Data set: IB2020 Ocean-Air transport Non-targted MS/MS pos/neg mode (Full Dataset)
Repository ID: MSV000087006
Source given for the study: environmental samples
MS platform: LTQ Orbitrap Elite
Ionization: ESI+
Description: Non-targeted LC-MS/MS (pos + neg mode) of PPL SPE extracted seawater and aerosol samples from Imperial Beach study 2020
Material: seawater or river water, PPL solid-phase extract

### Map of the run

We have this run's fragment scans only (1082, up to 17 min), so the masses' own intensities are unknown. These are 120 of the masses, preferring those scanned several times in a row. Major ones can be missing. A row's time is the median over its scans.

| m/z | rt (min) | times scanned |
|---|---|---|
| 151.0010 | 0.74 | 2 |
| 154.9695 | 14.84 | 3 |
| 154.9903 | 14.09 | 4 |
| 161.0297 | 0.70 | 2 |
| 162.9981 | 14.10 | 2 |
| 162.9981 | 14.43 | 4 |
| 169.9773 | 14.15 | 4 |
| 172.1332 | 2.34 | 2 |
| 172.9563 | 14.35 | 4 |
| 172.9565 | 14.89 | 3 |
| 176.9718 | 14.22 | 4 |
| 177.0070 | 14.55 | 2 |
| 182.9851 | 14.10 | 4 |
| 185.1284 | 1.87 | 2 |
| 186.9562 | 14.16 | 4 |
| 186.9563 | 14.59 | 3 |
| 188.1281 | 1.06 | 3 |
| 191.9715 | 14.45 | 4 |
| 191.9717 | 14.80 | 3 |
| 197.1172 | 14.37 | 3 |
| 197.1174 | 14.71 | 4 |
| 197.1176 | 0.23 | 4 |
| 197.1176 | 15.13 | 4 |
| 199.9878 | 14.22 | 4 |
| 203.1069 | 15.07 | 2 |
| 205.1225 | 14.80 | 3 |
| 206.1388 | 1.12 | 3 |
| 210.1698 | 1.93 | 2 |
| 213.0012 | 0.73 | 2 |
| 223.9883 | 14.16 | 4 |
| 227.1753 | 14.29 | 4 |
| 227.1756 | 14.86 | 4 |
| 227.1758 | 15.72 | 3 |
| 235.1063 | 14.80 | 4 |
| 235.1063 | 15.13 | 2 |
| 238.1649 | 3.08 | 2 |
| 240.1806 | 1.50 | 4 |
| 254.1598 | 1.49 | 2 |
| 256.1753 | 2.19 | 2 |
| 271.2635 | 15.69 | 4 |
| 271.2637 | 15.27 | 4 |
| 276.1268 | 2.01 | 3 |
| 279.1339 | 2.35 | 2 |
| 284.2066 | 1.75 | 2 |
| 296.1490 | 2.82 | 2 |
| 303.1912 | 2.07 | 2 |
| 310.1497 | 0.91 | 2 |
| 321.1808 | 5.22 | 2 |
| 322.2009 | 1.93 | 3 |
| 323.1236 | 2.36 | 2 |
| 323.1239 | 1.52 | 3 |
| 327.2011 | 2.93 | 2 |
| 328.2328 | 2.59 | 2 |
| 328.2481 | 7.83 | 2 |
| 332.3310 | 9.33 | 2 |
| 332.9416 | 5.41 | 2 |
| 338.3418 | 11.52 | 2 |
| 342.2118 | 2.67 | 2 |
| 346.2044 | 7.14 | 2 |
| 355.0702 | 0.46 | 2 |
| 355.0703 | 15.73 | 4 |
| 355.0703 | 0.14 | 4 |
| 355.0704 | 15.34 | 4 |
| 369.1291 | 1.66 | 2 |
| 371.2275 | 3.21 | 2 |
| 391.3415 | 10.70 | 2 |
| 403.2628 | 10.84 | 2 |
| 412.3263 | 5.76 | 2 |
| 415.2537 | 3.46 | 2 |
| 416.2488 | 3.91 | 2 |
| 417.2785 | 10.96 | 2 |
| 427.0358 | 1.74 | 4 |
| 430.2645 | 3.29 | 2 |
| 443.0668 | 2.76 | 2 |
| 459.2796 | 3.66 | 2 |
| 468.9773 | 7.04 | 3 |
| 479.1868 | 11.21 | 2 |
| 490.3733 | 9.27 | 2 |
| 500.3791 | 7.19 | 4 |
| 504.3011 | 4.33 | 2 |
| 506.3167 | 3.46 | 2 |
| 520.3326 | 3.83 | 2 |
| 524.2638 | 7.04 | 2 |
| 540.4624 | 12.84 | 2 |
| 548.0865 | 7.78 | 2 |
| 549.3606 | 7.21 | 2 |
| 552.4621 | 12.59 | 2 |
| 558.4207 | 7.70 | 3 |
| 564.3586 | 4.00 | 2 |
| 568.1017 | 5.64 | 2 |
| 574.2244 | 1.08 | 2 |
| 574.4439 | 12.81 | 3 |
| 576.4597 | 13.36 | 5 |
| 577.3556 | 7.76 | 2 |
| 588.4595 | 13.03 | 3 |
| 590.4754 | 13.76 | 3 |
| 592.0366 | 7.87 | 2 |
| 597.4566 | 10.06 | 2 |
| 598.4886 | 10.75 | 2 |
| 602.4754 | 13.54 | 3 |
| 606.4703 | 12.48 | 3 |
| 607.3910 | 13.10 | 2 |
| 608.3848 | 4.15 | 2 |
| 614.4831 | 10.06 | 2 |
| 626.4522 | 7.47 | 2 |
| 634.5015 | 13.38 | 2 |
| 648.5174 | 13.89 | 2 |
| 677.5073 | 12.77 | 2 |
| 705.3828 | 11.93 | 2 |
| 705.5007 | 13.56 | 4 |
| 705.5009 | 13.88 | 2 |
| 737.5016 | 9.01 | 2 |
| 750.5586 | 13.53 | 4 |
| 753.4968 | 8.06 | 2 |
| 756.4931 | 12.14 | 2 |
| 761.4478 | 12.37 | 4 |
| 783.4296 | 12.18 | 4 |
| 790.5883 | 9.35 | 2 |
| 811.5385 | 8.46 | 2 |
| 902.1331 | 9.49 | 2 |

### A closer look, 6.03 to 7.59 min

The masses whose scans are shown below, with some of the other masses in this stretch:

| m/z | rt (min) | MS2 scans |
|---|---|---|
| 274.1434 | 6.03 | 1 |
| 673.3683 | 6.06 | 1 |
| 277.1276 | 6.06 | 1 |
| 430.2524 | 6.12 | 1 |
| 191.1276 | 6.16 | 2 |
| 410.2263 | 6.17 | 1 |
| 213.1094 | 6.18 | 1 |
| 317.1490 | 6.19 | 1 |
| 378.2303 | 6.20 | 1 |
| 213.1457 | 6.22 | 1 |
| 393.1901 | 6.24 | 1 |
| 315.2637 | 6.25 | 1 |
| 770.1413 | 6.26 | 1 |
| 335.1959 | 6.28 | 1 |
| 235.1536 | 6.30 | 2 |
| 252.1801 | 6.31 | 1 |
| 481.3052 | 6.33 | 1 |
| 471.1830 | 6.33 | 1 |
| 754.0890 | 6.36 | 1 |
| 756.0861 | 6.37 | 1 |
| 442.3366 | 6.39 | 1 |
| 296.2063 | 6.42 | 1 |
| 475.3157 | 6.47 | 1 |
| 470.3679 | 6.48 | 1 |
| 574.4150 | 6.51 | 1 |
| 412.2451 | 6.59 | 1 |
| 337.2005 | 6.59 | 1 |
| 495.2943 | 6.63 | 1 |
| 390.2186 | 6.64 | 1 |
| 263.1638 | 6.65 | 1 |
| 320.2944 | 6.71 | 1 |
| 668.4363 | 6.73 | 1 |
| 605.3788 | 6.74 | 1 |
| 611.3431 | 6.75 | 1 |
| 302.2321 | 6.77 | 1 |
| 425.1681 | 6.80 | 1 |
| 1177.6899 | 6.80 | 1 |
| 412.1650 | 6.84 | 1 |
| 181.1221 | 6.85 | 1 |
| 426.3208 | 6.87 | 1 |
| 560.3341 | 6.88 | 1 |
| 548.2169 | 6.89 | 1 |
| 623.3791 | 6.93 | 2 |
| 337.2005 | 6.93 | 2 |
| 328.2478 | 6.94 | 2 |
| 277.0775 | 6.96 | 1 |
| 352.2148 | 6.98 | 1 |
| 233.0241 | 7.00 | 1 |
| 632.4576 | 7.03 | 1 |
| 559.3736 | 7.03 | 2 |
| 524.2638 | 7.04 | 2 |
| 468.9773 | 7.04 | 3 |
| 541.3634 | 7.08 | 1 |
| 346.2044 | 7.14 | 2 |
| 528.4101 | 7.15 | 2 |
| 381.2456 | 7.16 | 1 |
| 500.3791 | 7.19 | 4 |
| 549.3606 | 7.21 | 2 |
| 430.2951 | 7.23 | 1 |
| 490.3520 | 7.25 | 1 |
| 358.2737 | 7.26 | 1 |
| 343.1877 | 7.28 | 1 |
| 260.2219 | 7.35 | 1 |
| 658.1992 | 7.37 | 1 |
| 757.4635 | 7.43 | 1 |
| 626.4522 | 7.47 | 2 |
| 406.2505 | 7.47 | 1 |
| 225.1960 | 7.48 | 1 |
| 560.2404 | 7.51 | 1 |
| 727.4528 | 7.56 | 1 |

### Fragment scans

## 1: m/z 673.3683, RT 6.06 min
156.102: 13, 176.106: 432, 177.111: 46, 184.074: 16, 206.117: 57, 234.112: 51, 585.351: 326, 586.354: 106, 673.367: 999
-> Tentative formulas, best first: C36H53N2O10+ 0.21. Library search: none.

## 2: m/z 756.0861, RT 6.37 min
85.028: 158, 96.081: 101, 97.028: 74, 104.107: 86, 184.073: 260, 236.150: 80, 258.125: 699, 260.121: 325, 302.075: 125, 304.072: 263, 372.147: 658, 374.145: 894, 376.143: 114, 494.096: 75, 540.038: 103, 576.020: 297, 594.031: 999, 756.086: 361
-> Neutral losses: C6H10O5 to 594.031, C6H12O6 to 576.020. Low-mass fragments fit 104.107 C5H14NO+, 97.028 C5H5O2+, 96.081 C6H10N+, 85.028 C4H5O2+. Formula: undetermined. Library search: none.

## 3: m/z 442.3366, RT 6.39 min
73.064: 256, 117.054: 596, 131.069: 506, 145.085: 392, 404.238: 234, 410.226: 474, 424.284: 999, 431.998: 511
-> Ion formula probably C21H48NO8+. This scan alone may not settle the call.

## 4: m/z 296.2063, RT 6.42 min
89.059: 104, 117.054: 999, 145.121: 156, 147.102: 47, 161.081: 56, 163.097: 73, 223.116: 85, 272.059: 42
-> [M+NH4]+ of C13H26O6; best candidate, uncertain: methyl 2-[2-[2-(2-butoxyethoxy)ethoxy]ethoxy]acetate, CCCCOCCOCCOCCOCC(=O)OC.
Fragment ions:
m/z 89.059 C4H9O2+
m/z 117.054 C5H9O3+
m/z 145.121 C8H17O2+ loss of C5H13NO4
m/z 147.102 C7H15O3+ loss of C6H15NO3
m/z 161.081 C7H13O4+
m/z 163.097 C7H15O4+ loss of C6H15NO2
m/z 223.116 C9H19O6+ loss of C4H11N
Chance of each structure for C13H26O6 [M+NH4]+:
methyl 2-[2-[2-(2-butoxyethoxy)ethoxy]ethoxy]acetate, CCCCOCCOCCOCCOCC(=O)OC: 65%
something else: 35%

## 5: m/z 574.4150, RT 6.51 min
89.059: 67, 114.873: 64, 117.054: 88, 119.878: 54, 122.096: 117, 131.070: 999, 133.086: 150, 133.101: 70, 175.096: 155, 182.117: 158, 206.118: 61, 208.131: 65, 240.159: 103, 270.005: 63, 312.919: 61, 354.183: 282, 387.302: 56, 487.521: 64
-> Ion formula probably C27H60NO11+.
Fragment ions:
m/z 89.059 C4H9O2+
m/z 117.054 C5H9O3+
m/z 131.070 C6H11O3+
m/z 133.086 C6H13O3+
m/z 133.101 C10H13+
m/z 175.096 C8H15O4+
m/z 182.117 C10H16NO2+
m/z 240.159 C13H22NO3+
Chance of each structure for C27H56O11 [M+NH4]+:
CCCCCCCOCCOCCOCCOCCOCCOCCOCCOCCOCCOCCO: 16%
something else: 84%

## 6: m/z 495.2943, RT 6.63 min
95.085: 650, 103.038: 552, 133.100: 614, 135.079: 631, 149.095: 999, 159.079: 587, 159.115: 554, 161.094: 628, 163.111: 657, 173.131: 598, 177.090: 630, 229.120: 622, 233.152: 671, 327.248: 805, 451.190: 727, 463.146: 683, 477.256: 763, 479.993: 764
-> Ion formula probably C27H43O8+.
Fragment ions:
m/z 95.085 C7H11+
m/z 103.038 C4H7O3+
m/z 133.100 C10H13+
m/z 135.079 C9H11O+
m/z 149.095 C10H13O+
m/z 159.079 C11H11O+
m/z 159.115 C12H15+
m/z 163.111 C11H15O+
m/z 173.131 C13H17+
m/z 177.090 C11H13O2+
m/z 233.152 C15H21O2+

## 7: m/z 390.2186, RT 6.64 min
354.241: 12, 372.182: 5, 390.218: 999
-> Ion formula probably C23H33ClNO2+. This scan alone may not settle the call.
Fragment ions:
m/z 354.241 C23H32NO2+ loss of HCl
m/z 390.218 precursor

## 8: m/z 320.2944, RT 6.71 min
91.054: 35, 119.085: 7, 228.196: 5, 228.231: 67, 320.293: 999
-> [M]+ of C21H38NO; a weak lead is benzyl-(12-hydroxydodecyl)-dimethylazanium, C[N+](C)(CCCCCCCCCCCCO)Cc1ccccc1 or something close to it.
Fragment ions:
m/z 91.054 C7H7+
m/z 119.085 C9H11+
m/z 228.231 C14H30NO+ loss of C7H8
m/z 320.293 precursor

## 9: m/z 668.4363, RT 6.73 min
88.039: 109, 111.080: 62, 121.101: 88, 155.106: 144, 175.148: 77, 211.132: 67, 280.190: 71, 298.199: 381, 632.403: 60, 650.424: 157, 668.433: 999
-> Ion formula probably C36H62NO10+. This scan alone may not settle the call.
Fragment ions:
m/z 88.039 C3H6NO2+
m/z 111.080 C7H11O+
m/z 121.101 C9H13+
m/z 155.106 C9H15O2+
m/z 175.148 C13H19+
m/z 211.132 C12H19O3+
m/z 280.190 C16H26NO3+
m/z 298.199 C16H28NO4+
m/z 650.424 C36H60NO9+ loss of H2O
m/z 668.433 precursor

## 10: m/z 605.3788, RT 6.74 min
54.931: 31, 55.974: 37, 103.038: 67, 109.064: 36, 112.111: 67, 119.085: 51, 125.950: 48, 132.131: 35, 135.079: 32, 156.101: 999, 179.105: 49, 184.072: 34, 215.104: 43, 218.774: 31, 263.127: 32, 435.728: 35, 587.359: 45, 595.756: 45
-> Ion formula probably C33H53N2O8+.
Fragment ions:
m/z 103.038 C4H7O3+
m/z 112.111 C7H14N+
m/z 119.085 C9H11+
m/z 156.101 C8H14NO2+
m/z 179.105 C11H15O2+
Chance of each structure for C33H52N2O8 [M+H]+:
CC(C)(C)OC(=O)N1CCCCC1CCOC(=O)C1C2C=CC(C2)C1C(=O)OCCC1CCCCN1C(=O)OC(C)(C)C: 9%
CC(OC(=O)C1C2C=CC(C2)C1C(=O)OC(C)C1CCCCN1C(=O)OC(C)(C)C)C1CCCCN1C(=O)OC(C)(C)C: 4%
something else: 87%

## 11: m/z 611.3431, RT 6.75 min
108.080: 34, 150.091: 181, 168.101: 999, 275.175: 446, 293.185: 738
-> Composition C33H47N4O7+; not identified further. Class: Tetrapyrroles and derivatives. This scan alone may not settle the call.
Fragment ions:
m/z 150.091 C9H12NO+
m/z 168.101 C9H14NO2+
m/z 275.175 C16H23N2O2+
m/z 293.185 C16H25N2O3+

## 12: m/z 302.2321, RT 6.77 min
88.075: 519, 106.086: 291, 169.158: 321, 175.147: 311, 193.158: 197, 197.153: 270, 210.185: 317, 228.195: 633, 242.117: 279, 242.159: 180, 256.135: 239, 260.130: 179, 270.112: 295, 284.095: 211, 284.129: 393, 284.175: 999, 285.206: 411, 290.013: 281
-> Ion formula probably C16H32NO4+.

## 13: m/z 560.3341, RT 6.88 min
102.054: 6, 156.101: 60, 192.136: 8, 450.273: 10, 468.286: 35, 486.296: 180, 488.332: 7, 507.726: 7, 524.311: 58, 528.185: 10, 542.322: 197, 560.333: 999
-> Neutral losses: H2O to 542.322, 2 H2O to 524.311. Low-mass fragments fit 156.101 C8H14NO2+. Formula: undetermined. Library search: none.

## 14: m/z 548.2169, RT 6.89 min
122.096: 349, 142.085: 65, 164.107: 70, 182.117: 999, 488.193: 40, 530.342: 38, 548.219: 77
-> Low-mass fragments fit 164.107 C10H14NO+, 122.096 C8H12N+. Formula: undetermined. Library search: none.

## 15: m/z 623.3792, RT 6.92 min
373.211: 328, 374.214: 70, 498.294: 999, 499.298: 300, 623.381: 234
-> Ion formula probably C35H51N4O6+.
Fragment ions:
m/z 373.211 C21H29N2O4+
m/z 498.294 C28H40N3O5+ loss of C7H11NO
m/z 623.381 precursor

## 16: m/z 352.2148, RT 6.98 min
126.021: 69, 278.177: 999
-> C16H34NO5S+; most likely C16H33NO5S as [M+H]+. No structure assigned.
Fragment ions:
m/z 126.021 C2H8NO3S+
m/z 278.177 C13H28NO3S+ loss of C3H6O2

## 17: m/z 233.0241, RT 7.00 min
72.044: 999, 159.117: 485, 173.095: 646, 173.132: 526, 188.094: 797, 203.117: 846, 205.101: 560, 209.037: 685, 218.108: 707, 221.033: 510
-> Ion formula probably C9H11Cl2N2O+. This scan alone may not settle the call.

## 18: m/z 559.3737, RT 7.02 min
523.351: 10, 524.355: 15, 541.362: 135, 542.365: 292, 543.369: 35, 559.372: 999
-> Ion formula probably C32H51N2O6+. This scan alone may not settle the call.

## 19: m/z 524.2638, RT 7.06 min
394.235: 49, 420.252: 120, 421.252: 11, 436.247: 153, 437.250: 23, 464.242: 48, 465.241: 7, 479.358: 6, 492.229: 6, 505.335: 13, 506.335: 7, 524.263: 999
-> Ion formula probably C30H38NO7+.
Fragment ions:
m/z 394.235 C25H32NO3+ loss of C5H6O4
m/z 420.252 C27H34NO3+ loss of C3H4O4
m/z 436.247 C27H34NO4+ loss of C3H4O3
m/z 464.242 C28H34NO5+ loss of C2H4O2
m/z 524.263 precursor

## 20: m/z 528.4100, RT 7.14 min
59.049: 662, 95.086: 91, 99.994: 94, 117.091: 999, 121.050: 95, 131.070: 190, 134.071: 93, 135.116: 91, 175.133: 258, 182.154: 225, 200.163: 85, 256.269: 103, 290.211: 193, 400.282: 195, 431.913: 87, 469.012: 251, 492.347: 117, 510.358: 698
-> Composition C26H58NO9+; not identified further. This scan alone may not settle the call.
Fragment ions:
m/z 59.049 C3H7O+
m/z 95.086 C7H11+
m/z 117.091 C6H13O2+
m/z 121.050 C4H9O4+
m/z 131.070 C6H11O3+
m/z 135.116 C10H15+
m/z 175.133 C9H19O3+
m/z 182.154 C11H20NO+
m/z 290.211 C18H28NO2+

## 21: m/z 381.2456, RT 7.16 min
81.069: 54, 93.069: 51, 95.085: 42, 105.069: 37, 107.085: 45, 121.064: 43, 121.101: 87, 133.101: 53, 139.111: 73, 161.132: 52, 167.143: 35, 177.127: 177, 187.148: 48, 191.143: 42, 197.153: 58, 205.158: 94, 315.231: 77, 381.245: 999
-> Tentative formulas, best first: C22H37O3S+ 0.75. Under C22H37O3S+: fragments: 315.231 C21H31O2+, 205.158 C14H21O+, 197.153 C12H21O2+, 191.143 C13H19O+, 187.148 C14H19+, 177.127 C12H17O+, 167.143 C11H19O+, 161.132 C12H17+, 139.111 C9H15O+, 133.101 C10H13+, 121.101 C9H13+, 121.064 C8H9O+, 107.085 C8H11+, 105.069 C8H9+, 95.085 C7H11+, 93.069 C7H9+, 81.069 C6H9+. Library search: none.

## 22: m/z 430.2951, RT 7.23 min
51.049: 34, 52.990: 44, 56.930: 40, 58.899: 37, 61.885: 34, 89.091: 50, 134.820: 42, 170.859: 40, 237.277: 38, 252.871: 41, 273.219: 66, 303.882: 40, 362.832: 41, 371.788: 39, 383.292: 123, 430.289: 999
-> Ion formula probably C26H40NO4+.

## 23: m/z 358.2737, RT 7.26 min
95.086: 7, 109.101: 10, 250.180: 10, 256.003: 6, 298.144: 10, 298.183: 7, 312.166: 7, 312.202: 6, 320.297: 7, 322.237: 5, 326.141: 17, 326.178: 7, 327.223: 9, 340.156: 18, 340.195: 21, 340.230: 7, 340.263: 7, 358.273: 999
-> Neutral losses: H2O to 340.263. Low-mass fragments fit 109.101 C8H13+, 95.086 C7H11+. Formula: undetermined. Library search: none.

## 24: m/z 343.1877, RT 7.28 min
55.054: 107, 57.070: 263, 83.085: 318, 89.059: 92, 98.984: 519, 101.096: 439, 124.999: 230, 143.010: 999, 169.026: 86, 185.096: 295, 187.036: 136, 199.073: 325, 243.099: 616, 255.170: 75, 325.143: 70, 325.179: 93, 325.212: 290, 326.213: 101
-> [M+H]+ of C14H31O7P; a weak lead is bis(2-butoxyethyl) 2-hydroxyethyl phosphate, CCCCOCCOP(=O)(OCCO)OCCOCCCC or something close to it.
Fragment ions:
m/z 55.054 C4H7+
m/z 57.070 C4H9+
m/z 83.085 C6H11+
m/z 89.059 C4H9O2+
m/z 98.984 H4O4P+
m/z 101.096 C6H13O+
m/z 124.999 C2H6O4P+
m/z 143.010 C2H8O5P+
m/z 169.026 C4H10O5P+ loss of C10H22O2
m/z 185.096 C13H13O+
m/z 187.036 C4H12O6P+ loss of C10H20O
m/z 199.073 C6H16O5P+ loss of C8H16O2
m/z 243.099 C8H20O6P+ loss of C6H12O
Chance of each structure for C14H31O7P [M+H]+:
bis(2-butoxyethyl) 2-hydroxyethyl phosphate, CCCCOCCOP(=O)(OCCO)OCCOCCCC: 39%
CCCCOCCOCCOP(=O)(O)OCCOCCCC (in silico): 4%
something else: 57%

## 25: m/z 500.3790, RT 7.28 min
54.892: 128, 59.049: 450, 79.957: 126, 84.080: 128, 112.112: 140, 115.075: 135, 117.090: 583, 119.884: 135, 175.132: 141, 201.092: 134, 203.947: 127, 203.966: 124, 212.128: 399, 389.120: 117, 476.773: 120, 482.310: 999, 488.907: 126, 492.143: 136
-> Ion formula probably C24H54NO9+.

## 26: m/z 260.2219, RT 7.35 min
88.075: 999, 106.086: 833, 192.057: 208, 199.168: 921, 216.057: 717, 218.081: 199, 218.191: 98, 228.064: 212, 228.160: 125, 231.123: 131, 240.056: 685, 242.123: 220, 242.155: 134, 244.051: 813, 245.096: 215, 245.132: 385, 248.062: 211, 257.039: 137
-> Composition C14H30NO3+; not identified further. This scan alone may not settle the call.

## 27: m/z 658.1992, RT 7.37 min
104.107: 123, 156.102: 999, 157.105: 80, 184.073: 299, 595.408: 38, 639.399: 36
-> Low-mass fragments fit 156.102 C8H14NO2+, 104.107 C5H14NO+. Tentative formulas, best first: C28H36NO17+ 0.16. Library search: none.

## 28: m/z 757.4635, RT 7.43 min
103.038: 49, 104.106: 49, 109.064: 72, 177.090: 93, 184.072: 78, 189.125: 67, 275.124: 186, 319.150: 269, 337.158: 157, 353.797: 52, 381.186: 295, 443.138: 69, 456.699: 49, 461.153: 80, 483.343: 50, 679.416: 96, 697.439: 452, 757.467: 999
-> Neutral losses: C2H4O2 to 697.439, C6H6 to 679.416. Low-mass fragments fit 109.064 C7H9O+, 103.038 C4H7O3+. Formula: undetermined. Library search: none.

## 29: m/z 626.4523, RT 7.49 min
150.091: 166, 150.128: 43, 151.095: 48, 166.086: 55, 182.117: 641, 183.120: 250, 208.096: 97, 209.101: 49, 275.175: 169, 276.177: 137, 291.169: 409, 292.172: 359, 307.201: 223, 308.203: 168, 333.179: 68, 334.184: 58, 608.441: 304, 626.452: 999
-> Neutral losses: H2O to 608.441. Low-mass fragments fit 150.091 C9H12NO+. Formula: undetermined. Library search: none.

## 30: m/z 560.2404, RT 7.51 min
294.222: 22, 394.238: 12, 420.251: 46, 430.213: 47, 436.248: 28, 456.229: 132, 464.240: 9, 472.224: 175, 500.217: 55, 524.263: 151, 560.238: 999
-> Neutral losses: HCl to 524.263, C2H4O2 to 500.217. Formula: undetermined. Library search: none.

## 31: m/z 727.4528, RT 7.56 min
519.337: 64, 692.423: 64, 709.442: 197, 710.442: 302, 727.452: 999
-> Ion formula probably C41H63N2O9+. This scan alone may not settle the call.

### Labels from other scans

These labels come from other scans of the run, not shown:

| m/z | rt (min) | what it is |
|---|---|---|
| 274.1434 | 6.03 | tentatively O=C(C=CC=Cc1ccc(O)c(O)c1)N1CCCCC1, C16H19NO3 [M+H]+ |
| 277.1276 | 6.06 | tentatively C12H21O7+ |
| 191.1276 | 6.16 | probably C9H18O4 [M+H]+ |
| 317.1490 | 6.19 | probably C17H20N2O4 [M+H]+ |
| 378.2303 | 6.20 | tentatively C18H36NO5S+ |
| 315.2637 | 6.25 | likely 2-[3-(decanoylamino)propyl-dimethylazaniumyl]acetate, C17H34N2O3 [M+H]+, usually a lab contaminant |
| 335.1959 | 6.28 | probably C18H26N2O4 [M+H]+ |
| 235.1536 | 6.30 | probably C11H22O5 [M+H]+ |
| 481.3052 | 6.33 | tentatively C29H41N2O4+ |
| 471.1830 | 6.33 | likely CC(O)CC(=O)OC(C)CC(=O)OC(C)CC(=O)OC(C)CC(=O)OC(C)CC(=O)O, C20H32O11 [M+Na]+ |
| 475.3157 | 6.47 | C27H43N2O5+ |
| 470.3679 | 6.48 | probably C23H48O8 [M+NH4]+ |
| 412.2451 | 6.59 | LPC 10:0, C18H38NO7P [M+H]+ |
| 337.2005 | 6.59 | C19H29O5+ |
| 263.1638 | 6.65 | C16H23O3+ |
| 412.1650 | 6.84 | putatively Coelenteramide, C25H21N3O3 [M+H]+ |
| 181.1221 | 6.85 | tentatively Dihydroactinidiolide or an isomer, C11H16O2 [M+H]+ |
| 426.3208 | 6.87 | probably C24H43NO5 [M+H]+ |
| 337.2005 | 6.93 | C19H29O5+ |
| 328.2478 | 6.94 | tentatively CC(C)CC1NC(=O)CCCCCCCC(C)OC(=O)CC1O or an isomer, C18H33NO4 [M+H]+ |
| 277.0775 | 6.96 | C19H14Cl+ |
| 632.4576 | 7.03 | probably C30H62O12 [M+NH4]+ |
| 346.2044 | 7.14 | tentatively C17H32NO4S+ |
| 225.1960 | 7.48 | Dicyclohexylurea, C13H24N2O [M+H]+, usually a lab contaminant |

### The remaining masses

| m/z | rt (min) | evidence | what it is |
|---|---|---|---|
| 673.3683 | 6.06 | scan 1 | not assigned |
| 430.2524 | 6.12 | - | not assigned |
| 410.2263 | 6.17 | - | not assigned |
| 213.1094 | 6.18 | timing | probably [M+Na]+ of the molecule that gives 191.1276 (C9H18O4) |
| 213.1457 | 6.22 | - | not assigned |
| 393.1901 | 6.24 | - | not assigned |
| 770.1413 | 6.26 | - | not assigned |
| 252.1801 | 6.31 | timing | probably [M+NH4]+ of the molecule that gives 235.1536 (C11H22O5) |
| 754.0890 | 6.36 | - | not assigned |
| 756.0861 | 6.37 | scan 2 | not assigned |
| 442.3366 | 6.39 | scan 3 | tentatively C21H48NO8+ |
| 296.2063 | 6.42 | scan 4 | tentatively methyl 2-[2-[2-(2-butoxyethoxy)ethoxy]ethoxy]acetate, C13H26O6 [M+NH4]+, usually a lab contaminant |
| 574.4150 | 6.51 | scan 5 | tentatively C27H60NO11+ |
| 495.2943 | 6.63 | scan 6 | tentatively C27H43O8+ |
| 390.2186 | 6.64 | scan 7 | tentatively C23H33ClNO2+ |
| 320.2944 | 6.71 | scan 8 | tentatively benzyl-(12-hydroxydodecyl)-dimethylazanium or an isomer, C21H38NO [M]+, usually a lab contaminant |
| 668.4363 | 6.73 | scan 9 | tentatively C36H62NO10+ |
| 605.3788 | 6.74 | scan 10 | tentatively C33H53N2O8+ |
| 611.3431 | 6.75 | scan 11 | probably C33H47N4O7+ |
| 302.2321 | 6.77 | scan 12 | tentatively C16H32NO4+ |
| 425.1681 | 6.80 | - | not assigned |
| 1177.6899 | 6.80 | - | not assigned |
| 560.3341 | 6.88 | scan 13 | not assigned |
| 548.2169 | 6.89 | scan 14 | not assigned |
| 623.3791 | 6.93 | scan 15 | tentatively C35H51N4O6+ |
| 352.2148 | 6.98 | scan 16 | probably C16H33NO5S [M+H]+ |
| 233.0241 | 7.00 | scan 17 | tentatively C9H11Cl2N2O+ |
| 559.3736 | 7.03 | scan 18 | tentatively C32H51N2O6+ |
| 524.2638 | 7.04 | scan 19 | tentatively C30H38NO7+ |
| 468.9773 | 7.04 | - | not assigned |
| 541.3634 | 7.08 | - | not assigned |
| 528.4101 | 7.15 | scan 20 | probably C26H58NO9+ |
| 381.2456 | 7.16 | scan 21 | not assigned |
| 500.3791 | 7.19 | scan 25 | tentatively C24H54NO9+ |
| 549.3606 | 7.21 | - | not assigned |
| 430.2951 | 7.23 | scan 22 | tentatively C26H40NO4+ |
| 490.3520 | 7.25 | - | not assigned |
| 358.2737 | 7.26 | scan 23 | not assigned |
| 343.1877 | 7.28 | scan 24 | tentatively bis(2-butoxyethyl) 2-hydroxyethyl phosphate or an isomer, C14H31O7P [M+H]+, usually a lab contaminant |
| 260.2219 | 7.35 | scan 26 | probably C14H30NO3+ |
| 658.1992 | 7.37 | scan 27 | not assigned |
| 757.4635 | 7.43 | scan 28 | not assigned |
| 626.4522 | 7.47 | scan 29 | not assigned |
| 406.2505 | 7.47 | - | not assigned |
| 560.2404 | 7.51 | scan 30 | not assigned |
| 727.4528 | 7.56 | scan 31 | tentatively C41H63N2O9+ |

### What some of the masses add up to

- At 6.16 min, 2 masses probably come from one molecule, C9H18O4: 191.1276 [M+H]+ and 213.1094 [M+Na]+.
- At 6.30 min, 2 masses probably come from one molecule, C11H22O5: 235.1536 [M+H]+ and 252.1801 [M+NH4]+.